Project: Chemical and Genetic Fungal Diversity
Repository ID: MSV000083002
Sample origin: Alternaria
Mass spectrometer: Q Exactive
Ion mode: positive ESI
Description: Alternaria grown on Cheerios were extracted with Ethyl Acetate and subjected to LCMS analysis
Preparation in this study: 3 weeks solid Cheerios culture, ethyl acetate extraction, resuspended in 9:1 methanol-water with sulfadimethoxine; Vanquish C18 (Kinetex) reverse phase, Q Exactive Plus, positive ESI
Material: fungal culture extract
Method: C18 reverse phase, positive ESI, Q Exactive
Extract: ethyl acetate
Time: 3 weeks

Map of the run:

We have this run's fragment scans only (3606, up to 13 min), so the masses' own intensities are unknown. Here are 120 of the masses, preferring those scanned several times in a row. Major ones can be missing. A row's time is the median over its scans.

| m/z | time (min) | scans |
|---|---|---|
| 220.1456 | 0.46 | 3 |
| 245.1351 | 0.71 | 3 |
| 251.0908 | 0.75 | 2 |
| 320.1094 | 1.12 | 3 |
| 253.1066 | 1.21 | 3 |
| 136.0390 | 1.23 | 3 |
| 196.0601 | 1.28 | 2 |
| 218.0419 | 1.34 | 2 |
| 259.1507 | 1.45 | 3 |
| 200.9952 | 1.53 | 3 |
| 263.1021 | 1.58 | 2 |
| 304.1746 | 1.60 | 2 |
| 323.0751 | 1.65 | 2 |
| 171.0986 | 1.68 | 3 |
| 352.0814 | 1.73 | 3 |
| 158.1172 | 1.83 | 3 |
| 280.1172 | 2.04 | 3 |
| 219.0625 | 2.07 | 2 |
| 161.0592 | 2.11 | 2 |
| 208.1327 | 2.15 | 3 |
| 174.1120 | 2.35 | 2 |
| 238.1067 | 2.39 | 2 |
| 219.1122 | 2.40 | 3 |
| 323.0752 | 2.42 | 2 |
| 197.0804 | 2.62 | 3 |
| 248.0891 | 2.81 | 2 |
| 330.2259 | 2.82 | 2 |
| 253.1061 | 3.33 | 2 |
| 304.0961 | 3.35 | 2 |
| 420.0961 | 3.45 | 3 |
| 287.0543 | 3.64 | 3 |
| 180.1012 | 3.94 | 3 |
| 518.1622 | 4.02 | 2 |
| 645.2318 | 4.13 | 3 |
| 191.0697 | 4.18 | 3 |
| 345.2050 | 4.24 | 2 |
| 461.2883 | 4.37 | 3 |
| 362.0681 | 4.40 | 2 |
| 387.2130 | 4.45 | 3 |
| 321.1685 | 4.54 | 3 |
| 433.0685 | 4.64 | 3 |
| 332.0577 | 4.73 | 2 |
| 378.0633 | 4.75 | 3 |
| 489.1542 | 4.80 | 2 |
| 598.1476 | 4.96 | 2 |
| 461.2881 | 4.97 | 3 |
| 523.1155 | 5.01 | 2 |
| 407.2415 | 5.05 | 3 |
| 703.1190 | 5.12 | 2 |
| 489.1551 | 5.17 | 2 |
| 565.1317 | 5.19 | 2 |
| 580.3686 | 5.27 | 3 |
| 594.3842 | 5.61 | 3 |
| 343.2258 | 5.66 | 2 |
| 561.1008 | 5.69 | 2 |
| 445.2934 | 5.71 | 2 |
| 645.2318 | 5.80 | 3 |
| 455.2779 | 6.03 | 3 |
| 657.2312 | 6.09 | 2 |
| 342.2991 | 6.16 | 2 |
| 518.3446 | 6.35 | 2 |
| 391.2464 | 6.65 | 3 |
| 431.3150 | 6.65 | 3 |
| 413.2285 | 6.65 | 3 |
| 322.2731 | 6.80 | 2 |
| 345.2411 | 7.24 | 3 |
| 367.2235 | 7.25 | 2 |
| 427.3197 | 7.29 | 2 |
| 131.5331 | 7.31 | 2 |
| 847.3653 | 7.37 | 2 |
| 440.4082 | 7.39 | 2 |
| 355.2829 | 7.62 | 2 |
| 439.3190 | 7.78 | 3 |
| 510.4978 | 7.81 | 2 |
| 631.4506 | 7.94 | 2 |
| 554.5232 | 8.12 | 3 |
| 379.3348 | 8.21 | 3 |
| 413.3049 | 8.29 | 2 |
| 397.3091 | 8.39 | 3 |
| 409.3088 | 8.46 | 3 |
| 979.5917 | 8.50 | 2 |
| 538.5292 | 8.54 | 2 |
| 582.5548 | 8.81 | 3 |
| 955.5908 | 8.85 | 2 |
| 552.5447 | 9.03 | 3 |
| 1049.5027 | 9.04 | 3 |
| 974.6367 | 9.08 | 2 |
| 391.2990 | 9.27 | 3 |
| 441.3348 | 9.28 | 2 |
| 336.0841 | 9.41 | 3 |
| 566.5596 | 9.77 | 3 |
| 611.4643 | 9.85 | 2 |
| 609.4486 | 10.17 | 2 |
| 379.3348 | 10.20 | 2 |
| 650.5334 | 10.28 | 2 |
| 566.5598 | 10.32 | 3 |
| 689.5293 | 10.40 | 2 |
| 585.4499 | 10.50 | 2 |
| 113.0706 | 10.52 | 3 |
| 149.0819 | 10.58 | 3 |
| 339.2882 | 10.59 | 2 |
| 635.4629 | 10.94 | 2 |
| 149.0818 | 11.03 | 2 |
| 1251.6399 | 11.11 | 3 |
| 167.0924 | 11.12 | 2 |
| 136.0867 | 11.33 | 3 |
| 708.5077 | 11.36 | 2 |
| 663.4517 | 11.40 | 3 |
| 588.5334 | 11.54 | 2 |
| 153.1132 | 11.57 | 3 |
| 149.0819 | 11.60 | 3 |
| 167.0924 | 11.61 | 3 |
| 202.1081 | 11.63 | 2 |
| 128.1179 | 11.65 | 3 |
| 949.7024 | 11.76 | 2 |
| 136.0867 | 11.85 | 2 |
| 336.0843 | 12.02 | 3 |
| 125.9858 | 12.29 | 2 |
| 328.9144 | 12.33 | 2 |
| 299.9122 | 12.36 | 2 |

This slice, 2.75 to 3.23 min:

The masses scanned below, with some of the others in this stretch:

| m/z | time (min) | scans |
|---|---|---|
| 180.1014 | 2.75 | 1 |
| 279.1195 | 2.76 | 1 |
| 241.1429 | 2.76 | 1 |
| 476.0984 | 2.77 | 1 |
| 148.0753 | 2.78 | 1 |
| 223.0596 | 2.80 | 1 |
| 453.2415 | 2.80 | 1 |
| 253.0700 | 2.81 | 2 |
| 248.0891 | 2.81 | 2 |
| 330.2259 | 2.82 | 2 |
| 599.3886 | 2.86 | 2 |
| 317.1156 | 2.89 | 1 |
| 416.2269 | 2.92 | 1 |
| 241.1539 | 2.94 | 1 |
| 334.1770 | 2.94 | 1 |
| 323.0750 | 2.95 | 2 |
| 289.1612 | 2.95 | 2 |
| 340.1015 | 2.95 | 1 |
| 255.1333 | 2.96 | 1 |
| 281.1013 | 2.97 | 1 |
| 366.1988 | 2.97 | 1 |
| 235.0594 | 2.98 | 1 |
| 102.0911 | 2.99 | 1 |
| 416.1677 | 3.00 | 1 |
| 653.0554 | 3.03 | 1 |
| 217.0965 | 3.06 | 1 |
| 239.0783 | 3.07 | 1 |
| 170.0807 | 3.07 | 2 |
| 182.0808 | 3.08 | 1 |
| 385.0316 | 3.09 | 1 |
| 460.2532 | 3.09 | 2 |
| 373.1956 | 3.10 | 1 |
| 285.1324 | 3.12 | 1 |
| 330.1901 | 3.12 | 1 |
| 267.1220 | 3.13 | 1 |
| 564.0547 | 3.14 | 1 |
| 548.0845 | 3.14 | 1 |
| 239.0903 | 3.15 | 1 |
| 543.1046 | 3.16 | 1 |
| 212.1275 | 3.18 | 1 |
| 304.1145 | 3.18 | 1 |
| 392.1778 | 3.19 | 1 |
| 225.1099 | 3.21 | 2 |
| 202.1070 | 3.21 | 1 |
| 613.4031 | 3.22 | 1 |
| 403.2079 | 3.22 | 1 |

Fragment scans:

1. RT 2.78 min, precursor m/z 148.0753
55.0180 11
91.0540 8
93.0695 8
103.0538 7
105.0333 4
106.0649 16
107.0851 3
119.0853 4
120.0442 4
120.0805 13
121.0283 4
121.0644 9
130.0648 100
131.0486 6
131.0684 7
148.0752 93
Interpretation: Ion formula C9H10NO+; adduct and structure open. Possibly formed in the source.
Peaks: 55.0180 C3H3O+ loss of C6H7N; 91.0540 C7H7+ loss of C2H3NO; 93.0695 C7H9+ loss of C2HNO; 103.0538 C8H7+ loss of CH3NO; 106.0649 C7H8N+ loss of C2H2O; 120.0442 C7H6NO+ loss of C2H4; 120.0805 C8H10N+ loss of CO; 121.0644 C8H9O+ loss of HCN; 130.0648 C9H8N+ loss of H2O; 131.0486 C9H7O+ loss of NH3; 148.0752 precursor

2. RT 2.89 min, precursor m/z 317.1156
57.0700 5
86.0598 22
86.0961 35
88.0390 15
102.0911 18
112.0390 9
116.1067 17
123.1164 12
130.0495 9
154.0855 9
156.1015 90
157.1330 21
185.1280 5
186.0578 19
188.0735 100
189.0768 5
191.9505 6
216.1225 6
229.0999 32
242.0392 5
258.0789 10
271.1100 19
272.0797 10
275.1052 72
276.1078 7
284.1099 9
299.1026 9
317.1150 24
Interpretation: C13H21N2O5S+; most likely C13H20N2O5S as [M+H]+. No structure assigned. Class: Carboxylic acids and derivatives.
Peaks: 57.0700 C4H9+; 86.0598 C4H8NO+; 86.0961 C5H12N+; 88.0390 C3H6NO2+; 102.0911 C5H12NO+; 112.0390 C5H6NO2+; 116.1067 C6H14NO+; 123.1164 C9H15+ loss of C4H6N2O5S; 130.0495 C5H8NO3+ loss of C8H13NO2S; 154.0855 C8H12NO2+ loss of C5H9NO3S; 156.1015 C8H14NO2+ loss of C5H7NO3S; 157.1330 C8H17N2O+ loss of C5H4O4S; 185.1280 C9H17N2O2+ loss of C4H4O3S; 186.0578 C8H12NO2S+ loss of C5H9NO3; 188.0735 C8H14NO2S+ loss of C5H7NO3; 216.1225 C10H18NO4+ loss of C3H3NOS; 229.0999 C10H17N2O2S+ loss of C3H4O3; 258.0789 C11H16NO4S+ loss of C2H5NO; 271.1100 C12H19N2O3S+ loss of CH2O2; 275.1052 C11H19N2O4S+ loss of C2H2O; 317.1150 precursor

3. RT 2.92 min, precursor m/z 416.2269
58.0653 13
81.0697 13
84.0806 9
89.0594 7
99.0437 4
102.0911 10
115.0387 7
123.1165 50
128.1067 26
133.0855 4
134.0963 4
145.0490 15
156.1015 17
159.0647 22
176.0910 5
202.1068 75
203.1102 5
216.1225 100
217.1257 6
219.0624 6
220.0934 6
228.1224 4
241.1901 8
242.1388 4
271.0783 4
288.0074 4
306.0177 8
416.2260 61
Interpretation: C20H34NO8+; most likely C20H33NO8 as [M+H]+. No structure assigned.
Peaks: 58.0653 C3H8N+; 81.0697 C6H9+; 84.0806 C5H10N+; 89.0594 C4H9O2+; 99.0437 C5H7O2+; 102.0911 C5H12NO+; 115.0387 C5H7O3+; 123.1165 C9H15+; 128.1067 C7H14NO+; 134.0963 C9H12N+; 145.0490 C6H9O4+; 156.1015 C8H14NO2+; 159.0647 C7H11O4+; 176.0910 C7H14NO4+; 202.1068 C9H16NO4+; 216.1225 C10H18NO4+; 228.1224 C11H18NO4+ loss of C9H16O4; 242.1388 C12H20NO4+ loss of C8H14O4; 416.2260 precursor

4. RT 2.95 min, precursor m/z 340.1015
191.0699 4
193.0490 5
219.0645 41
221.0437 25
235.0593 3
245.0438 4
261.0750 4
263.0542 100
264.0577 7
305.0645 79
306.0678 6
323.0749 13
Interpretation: C15H18NO8+; most likely C15H14O8 as [M+NH4]+. No structure assigned.
Peaks: 191.0699 C11H11O3+ loss of C4H7NO5; 193.0490 C10H9O4+ loss of C5H9NO4; 219.0645 C12H11O4+ loss of C3H7NO4; 221.0437 C11H9O5+ loss of C4H9NO3; 263.0542 C13H11O6+ loss of C2H7NO2; 305.0645 C15H13O7+ loss of H2O + NH3; 323.0749 C15H15O8+ loss of NH3

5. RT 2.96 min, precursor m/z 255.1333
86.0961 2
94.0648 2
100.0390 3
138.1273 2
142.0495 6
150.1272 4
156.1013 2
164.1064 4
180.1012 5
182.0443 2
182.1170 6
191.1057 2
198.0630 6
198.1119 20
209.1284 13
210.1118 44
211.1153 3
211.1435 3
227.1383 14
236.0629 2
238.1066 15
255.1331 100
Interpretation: C12H19N2O4+; most likely C12H18N2O4 as [M+H]+. No structure assigned.
Peaks: 86.0961 C5H12N+ loss of C7H7NO4; 94.0648 C6H8N+ loss of C6H11NO4; 100.0390 C4H6NO2+ loss of C8H13NO2; 138.1273 C9H16N+ loss of C3H3NO4; 142.0495 C6H8NO3+ loss of C6H11NO; 150.1272 C10H16N+ loss of C2H3NO4; 156.1013 C8H14NO2+ loss of C4H5NO2; 164.1064 C10H14NO+ loss of C2H5NO3; 180.1012 C10H14NO2+ loss of C2H5NO2; 182.0443 C8H8NO4+ loss of C4H11N; 182.1170 C10H16NO2+ loss of C2H3NO2; 198.0630 C8H10N2O4+•; 198.1119 C10H16NO3+ loss of C2H3NO; 209.1284 C11H17N2O2+ loss of CH2O2; 210.1118 C11H16NO3+ loss of CH3NO; 211.1435 C11H19N2O2+ loss of CO2; 227.1383 C11H19N2O3+ loss of CO; 238.1066 C12H16NO4+ loss of NH3; 255.1331 precursor

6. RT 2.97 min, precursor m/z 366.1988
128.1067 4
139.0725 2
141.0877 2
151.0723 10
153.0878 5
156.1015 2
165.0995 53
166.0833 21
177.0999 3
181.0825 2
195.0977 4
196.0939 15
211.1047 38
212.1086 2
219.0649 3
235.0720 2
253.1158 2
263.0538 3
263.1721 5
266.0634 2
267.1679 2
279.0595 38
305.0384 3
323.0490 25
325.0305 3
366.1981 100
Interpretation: C16H29N3NaO5+; most likely C16H29N3O5 as [M+Na]+. No structure assigned. Class: Carboxylic acids and derivatives.
Possible structures for C16H29N3O5 [M+Na]+ (probability): CC(=O)NCCCCC(NC(=O)C(CC(C)C)NC(C)=O)C(=O)O (in silico) 0.11; CCC(C)C(NC(C)=O)C(=O)NC(CCCCNC(C)=O)C(=O)O (in silico) 0.05; something else 0.84
Peaks: 128.1067 C7H14NO+; 151.0723 C7H12NaO2+; 153.0878 C7H14NaO2+; 156.1015 C8H14NO2+; 165.0995 C7H14N2NaO+; 166.0833 C7H13NNaO2+; 177.0999 C8H14N2NaO+ loss of C8H15NO4; 181.0825 C8H14NaO3+ loss of C8H15N3O2; 196.0939 C8H15NNaO3+ loss of C8H14N2O2; 211.1047 C8H16N2NaO3+ loss of C8H13NO2; 263.1721 C13H24N2NaO2+ loss of C3H5NO3; 267.1679 C12H24N2NaO3+ loss of C4H5NO2; 366.1981 precursor

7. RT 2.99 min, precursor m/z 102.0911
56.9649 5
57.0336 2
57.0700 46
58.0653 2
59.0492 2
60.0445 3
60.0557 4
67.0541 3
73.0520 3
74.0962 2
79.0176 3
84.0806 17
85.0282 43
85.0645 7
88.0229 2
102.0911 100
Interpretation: Ion formula C5H12NO+; adduct and structure open.
Peaks: 57.0336 C3H5O+ loss of C2H7N; 57.0700 C4H9+ loss of CH3NO; 59.0492 C3H7O+ loss of C2H5N; 60.0445 C2H6NO+ loss of C3H6; 67.0541 C5H7+ loss of H2O + NH3; 74.0962 C4H12N+ loss of CO; 84.0806 C5H10N+ loss of H2O; 85.0645 C5H9O+ loss of NH3; 102.0911 precursor

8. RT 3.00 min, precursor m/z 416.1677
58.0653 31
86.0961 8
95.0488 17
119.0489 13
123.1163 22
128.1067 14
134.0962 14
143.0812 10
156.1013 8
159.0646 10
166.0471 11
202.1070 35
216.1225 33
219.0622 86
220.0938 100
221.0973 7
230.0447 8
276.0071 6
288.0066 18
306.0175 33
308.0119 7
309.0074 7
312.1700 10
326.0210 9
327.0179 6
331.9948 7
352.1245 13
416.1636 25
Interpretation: Low-mass fragments fit 159.0646 C7H11O4+, 156.1013 C8H14NO2+, 143.0812 C6H11N2O2+, 134.0962 C9H12N+, 128.1067 C7H14NO+, 123.1163 C9H15+, 95.0488 C6H7O+, 86.0961 C5H12N+, 58.0653 C3H8N+.

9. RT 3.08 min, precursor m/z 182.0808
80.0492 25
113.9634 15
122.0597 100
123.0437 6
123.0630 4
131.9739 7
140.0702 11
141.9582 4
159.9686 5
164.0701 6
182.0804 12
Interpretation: C9H12NO3+; most likely C9H11NO3 as [M+H]+. No structure assigned.
Peaks: 80.0492 C5H6N+ loss of C4H6O3; 122.0597 C7H8NO+ loss of C2H4O2; 123.0437 C7H7O2+ loss of C2H5NO; 140.0702 C7H10NO2+ loss of C2H2O; 164.0701 C9H10NO2+ loss of H2O; 182.0804 precursor

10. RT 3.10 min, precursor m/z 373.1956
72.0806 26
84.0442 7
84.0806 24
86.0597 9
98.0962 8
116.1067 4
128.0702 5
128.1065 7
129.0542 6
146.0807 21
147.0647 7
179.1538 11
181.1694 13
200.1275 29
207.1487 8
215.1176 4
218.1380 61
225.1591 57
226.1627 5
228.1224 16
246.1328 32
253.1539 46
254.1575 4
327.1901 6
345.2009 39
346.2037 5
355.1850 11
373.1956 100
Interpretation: C17H29N2O7+; most likely C17H28N2O7 as [M+H]+. No structure assigned.
Peaks: 72.0806 C4H10N+; 84.0442 C4H6NO+; 84.0806 C5H10N+; 86.0597 C4H8NO+; 98.0962 C6H12N+; 116.1067 C6H14NO+; 128.0702 C6H10NO2+; 128.1065 C7H14NO+; 129.0542 C6H9O3+; 146.0807 C6H12NO3+; 147.0647 C6H11O4+; 179.1538 C11H19N2+ loss of C6H10O7; 181.1694 C11H21N2+ loss of C6H8O7; 200.1275 C10H18NO3+ loss of C7H11NO4; 207.1487 C12H19N2O+ loss of C5H10O6; 218.1380 C10H20NO4+ loss of C7H9NO3; 225.1591 C12H21N2O2+ loss of C5H8O5; 228.1224 C11H18NO4+ loss of C6H11NO3; 246.1328 C11H20NO5+ loss of C6H9NO2; 253.1539 C13H21N2O3+ loss of C4H8O4; 327.1901 C16H27N2O5+ loss of CH2O2; 345.2009 C16H29N2O6+ loss of CO; 355.1850 C17H27N2O6+ loss of H2O; 373.1956 precursor

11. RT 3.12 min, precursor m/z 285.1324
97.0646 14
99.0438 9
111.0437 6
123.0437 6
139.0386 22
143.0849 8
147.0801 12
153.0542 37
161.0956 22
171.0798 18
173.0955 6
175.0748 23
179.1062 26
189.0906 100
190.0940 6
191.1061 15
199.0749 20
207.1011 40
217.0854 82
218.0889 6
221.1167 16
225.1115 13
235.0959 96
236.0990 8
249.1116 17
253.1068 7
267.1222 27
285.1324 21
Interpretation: Ion formula C14H21O6+; adduct and structure open.
Peaks: 97.0646 C6H9O+ loss of C8H12O5; 99.0438 C5H7O2+ loss of C9H14O4; 111.0437 C6H7O2+ loss of C8H14O4; 123.0437 C7H7O2+ loss of C7H14O4; 139.0386 C7H7O3+ loss of C7H14O3; 143.0849 C11H11+; 147.0801 C10H11O+ loss of C4H10O5; 153.0542 C8H9O3+ loss of C6H12O3; 161.0956 C11H13O+ loss of C3H8O5; 171.0798 C12H11O+; 173.0955 C12H13O+; 175.0748 C11H11O2+; 179.1062 C11H15O2+ loss of C3H6O4; 189.0906 C12H13O2+; 191.1061 C12H15O2+ loss of C2H6O4; 199.0749 C13H11O2+; 207.1011 C12H15O3+ loss of C2H6O3; 217.0854 C13H13O3+; 221.1167 C13H17O3+ loss of CH2O2 + H2O; 225.1115 C12H17O4+ loss of C2H4O2; 235.0959 C13H15O4+; 249.1116 C14H17O4+ loss of 2 H2O; 253.1068 C13H17O5+ loss of CH4O; 267.1222 C14H19O5+ loss of H2O; 285.1324 precursor

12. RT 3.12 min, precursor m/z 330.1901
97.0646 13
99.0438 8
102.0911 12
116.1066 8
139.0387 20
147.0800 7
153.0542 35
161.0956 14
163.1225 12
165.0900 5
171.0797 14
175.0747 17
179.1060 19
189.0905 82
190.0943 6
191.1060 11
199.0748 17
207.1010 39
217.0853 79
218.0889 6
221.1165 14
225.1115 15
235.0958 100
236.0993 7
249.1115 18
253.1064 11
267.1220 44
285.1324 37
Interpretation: C16H28NO6+; most likely C16H24O6 as [M+NH4]+. No structure assigned.
Peaks: 97.0646 C6H9O+; 99.0438 C5H7O2+; 139.0387 C7H7O3+ loss of C9H21NO3; 147.0800 C10H11O+; 153.0542 C8H9O3+ loss of C8H19NO3; 161.0956 C11H13O+; 165.0900 C10H13O2+ loss of C6H15NO4; 171.0797 C12H11O+; 175.0747 C11H11O2+; 179.1060 C11H15O2+ loss of C5H13NO4; 199.0748 C13H11O2+; 217.0853 C13H13O3+; 221.1165 C13H17O3+; 225.1115 C12H17O4+ loss of C4H11NO2; 235.0958 C13H15O4+; 249.1115 C14H17O4+; 253.1064 C13H17O5+; 267.1220 C14H19O5+; 285.1324 C14H21O6+ loss of C2H7N

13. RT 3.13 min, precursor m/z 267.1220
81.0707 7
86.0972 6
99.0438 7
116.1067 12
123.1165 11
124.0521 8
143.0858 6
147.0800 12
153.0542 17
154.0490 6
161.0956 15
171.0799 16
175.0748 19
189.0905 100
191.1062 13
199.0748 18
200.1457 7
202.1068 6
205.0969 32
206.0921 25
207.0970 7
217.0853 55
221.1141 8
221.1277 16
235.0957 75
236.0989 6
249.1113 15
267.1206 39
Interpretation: Ion formula C14H19O5+; adduct and structure open.
Peaks: 99.0438 C5H7O2+ loss of C9H12O3; 123.1165 C9H15+ loss of C5H4O5; 143.0858 C11H11+ loss of C3H8O5; 147.0800 C10H11O+ loss of C4H8O4; 153.0542 C8H9O3+ loss of C6H10O2; 161.0956 C11H13O+ loss of C3H6O4; 171.0799 C12H11O+; 175.0748 C11H11O2+ loss of C3H8O3; 189.0905 C12H13O2+ loss of C2H6O3; 191.1062 C12H15O2+ loss of C2H4O3; 199.0748 C13H11O2+; 217.0853 C13H13O3+; 235.0957 C13H15O4+ loss of CH4O; 249.1113 C14H17O4+ loss of H2O; 267.1206 precursor

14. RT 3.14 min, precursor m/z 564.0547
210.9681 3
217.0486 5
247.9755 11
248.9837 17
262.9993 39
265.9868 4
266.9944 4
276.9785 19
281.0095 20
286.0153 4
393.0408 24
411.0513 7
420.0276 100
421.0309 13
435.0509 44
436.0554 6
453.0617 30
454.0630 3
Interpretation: Tentative formulas, best first: C22H18N3O13S+ 0.12.

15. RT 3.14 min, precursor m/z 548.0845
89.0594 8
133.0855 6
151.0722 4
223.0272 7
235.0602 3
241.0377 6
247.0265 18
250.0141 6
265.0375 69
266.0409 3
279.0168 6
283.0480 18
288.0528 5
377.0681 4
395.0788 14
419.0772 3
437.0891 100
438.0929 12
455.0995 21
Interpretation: Low-mass fragments fit 133.0855 C6H13O3+, 89.0594 C4H9O2+.

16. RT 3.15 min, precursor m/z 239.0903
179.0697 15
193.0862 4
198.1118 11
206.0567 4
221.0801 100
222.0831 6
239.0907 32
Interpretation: C12H15O5+; most likely C12H14O5 as [M+H]+. No structure assigned.
Peaks: 179.0697 C10H11O3+ loss of C2H4O2; 221.0801 C12H13O4+ loss of H2O; 239.0907 precursor

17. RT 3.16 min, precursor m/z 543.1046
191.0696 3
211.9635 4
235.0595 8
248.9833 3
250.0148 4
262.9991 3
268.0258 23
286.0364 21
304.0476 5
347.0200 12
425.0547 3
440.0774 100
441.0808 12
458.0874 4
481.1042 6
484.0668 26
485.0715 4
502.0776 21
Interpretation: Tentative formulas, best first: C17H27N4O12S2+ 0.13.

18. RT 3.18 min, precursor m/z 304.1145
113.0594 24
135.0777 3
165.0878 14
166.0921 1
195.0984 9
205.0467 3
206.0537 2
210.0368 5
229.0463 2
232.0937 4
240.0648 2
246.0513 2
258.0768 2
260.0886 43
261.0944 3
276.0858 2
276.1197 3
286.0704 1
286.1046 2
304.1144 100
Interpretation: C14H19NNaO5+; most likely C14H19NO5 as [M+Na]+. No structure assigned.
Peaks: 113.0594 C6H9O2+ loss of C8H10NNaO3; 135.0777 C7H12NaO+ loss of C7H7NO4; 165.0878 C8H14NaO2+ loss of C6H5NO3; 195.0984 C9H16NaO3+ loss of C5H3NO2; 205.0467 C9H10NaO4+ loss of C5H9NO; 210.0368 C7H9NNaO5+ loss of C7H10; 232.0937 C11H15NNaO3+ loss of C3H4O2; 260.0886 C12H15NNaO4+ loss of C2H4O; 276.1197 C13H19NNaO4+ loss of CO; 286.1046 C14H17NNaO4+ loss of H2O; 304.1144 precursor

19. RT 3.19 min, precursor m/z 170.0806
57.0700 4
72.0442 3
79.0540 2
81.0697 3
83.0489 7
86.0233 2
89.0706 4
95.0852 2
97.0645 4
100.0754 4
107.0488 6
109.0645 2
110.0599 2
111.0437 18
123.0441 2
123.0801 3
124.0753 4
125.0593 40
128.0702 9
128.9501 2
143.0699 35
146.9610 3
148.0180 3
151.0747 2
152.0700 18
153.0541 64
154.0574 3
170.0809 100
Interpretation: Ion formula C8H12NO3+; adduct and structure open.
Peaks: 57.0700 C4H9+ loss of C4H3NO3; 72.0442 C3H6NO+ loss of C5H6O2; 81.0697 C6H9+ loss of C2H3NO3; 83.0489 C5H7O+ loss of C3H5NO2; 97.0645 C6H9O+ loss of C2H3NO2; 100.0754 C5H10NO+ loss of C3H2O2; 107.0488 C7H7O+ loss of CH5NO2; 111.0437 C6H7O2+ loss of C2H5NO; 124.0753 C7H10NO+ loss of CH2O2; 125.0593 C7H9O2+ loss of CH3NO; 128.0702 C6H10NO2+ loss of C2H2O; 143.0699 C7H11O3+ loss of HCN; 152.0700 C8H10NO2+ loss of H2O; 153.0541 C8H9O3+ loss of NH3; 170.0809 precursor

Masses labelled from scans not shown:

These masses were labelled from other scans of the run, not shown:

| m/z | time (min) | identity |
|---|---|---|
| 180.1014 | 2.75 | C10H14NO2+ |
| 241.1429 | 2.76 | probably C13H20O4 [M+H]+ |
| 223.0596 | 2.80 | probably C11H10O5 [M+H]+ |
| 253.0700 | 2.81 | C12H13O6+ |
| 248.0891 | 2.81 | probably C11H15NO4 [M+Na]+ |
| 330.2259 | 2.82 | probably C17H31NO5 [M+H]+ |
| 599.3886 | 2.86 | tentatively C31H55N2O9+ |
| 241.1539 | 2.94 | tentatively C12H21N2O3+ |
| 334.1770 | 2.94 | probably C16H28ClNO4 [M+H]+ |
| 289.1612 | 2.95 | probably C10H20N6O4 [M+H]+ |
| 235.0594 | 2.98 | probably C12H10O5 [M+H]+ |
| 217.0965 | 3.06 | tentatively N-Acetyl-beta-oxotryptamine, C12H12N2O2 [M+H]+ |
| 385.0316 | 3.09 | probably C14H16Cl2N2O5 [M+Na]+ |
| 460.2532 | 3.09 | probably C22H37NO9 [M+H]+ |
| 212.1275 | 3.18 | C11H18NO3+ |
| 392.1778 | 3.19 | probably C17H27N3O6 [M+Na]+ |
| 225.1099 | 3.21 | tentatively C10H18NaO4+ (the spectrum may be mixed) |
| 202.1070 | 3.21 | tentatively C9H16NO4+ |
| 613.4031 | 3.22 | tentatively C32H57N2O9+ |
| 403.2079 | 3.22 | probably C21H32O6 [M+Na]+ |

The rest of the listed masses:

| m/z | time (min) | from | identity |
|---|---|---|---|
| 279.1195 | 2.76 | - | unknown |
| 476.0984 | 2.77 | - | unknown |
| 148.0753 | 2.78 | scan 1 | C9H10NO+ |
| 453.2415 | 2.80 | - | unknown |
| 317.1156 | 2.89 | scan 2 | probably C13H20N2O5S [M+H]+ |
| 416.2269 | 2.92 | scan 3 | probably C20H33NO8 [M+H]+ |
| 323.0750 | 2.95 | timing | probably [M+H]+ of the molecule that gives 340.1015 (C15H14O8) |
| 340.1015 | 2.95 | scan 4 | probably C15H14O8 [M+NH4]+ |
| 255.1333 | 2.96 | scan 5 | probably C12H18N2O4 [M+H]+ |
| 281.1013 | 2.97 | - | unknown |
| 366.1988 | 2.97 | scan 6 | probably C16H29N3O5 [M+Na]+ |
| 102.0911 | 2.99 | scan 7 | C5H12NO+ |
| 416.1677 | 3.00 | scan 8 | unknown |
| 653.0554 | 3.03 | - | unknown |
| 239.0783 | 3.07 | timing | probably [M+Na]+ of the molecule that gives 217.0965 (tentatively N-Acetyl-beta-oxotryptamine) |
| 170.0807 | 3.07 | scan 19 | C8H12NO3+ |
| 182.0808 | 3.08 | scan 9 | probably C9H11NO3 [M+H]+ |
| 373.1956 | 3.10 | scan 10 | probably C17H28N2O7 [M+H]+ |
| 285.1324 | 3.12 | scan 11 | C14H21O6+ |
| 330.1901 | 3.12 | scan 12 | probably C16H24O6 [M+NH4]+ |
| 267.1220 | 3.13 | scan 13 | C14H19O5+ |
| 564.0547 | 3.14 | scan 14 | unknown |
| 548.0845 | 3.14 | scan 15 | unknown |
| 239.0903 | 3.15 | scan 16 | probably C12H14O5 [M+H]+ |
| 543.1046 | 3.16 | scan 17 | unknown |
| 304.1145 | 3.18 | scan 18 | probably C14H19NO5 [M+Na]+ |

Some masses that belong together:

- At 2.95 min, 2 masses probably come from one molecule, C15H14O8: 340.1015 [M+NH4]+ and 323.0750 [M+H]+.
- At 3.06 min, 2 masses probably come from one molecule, tentatively N-Acetyl-beta-oxotryptamine (C12H12N2O2): 217.0965 [M+H]+ and 239.0783 [M+Na]+.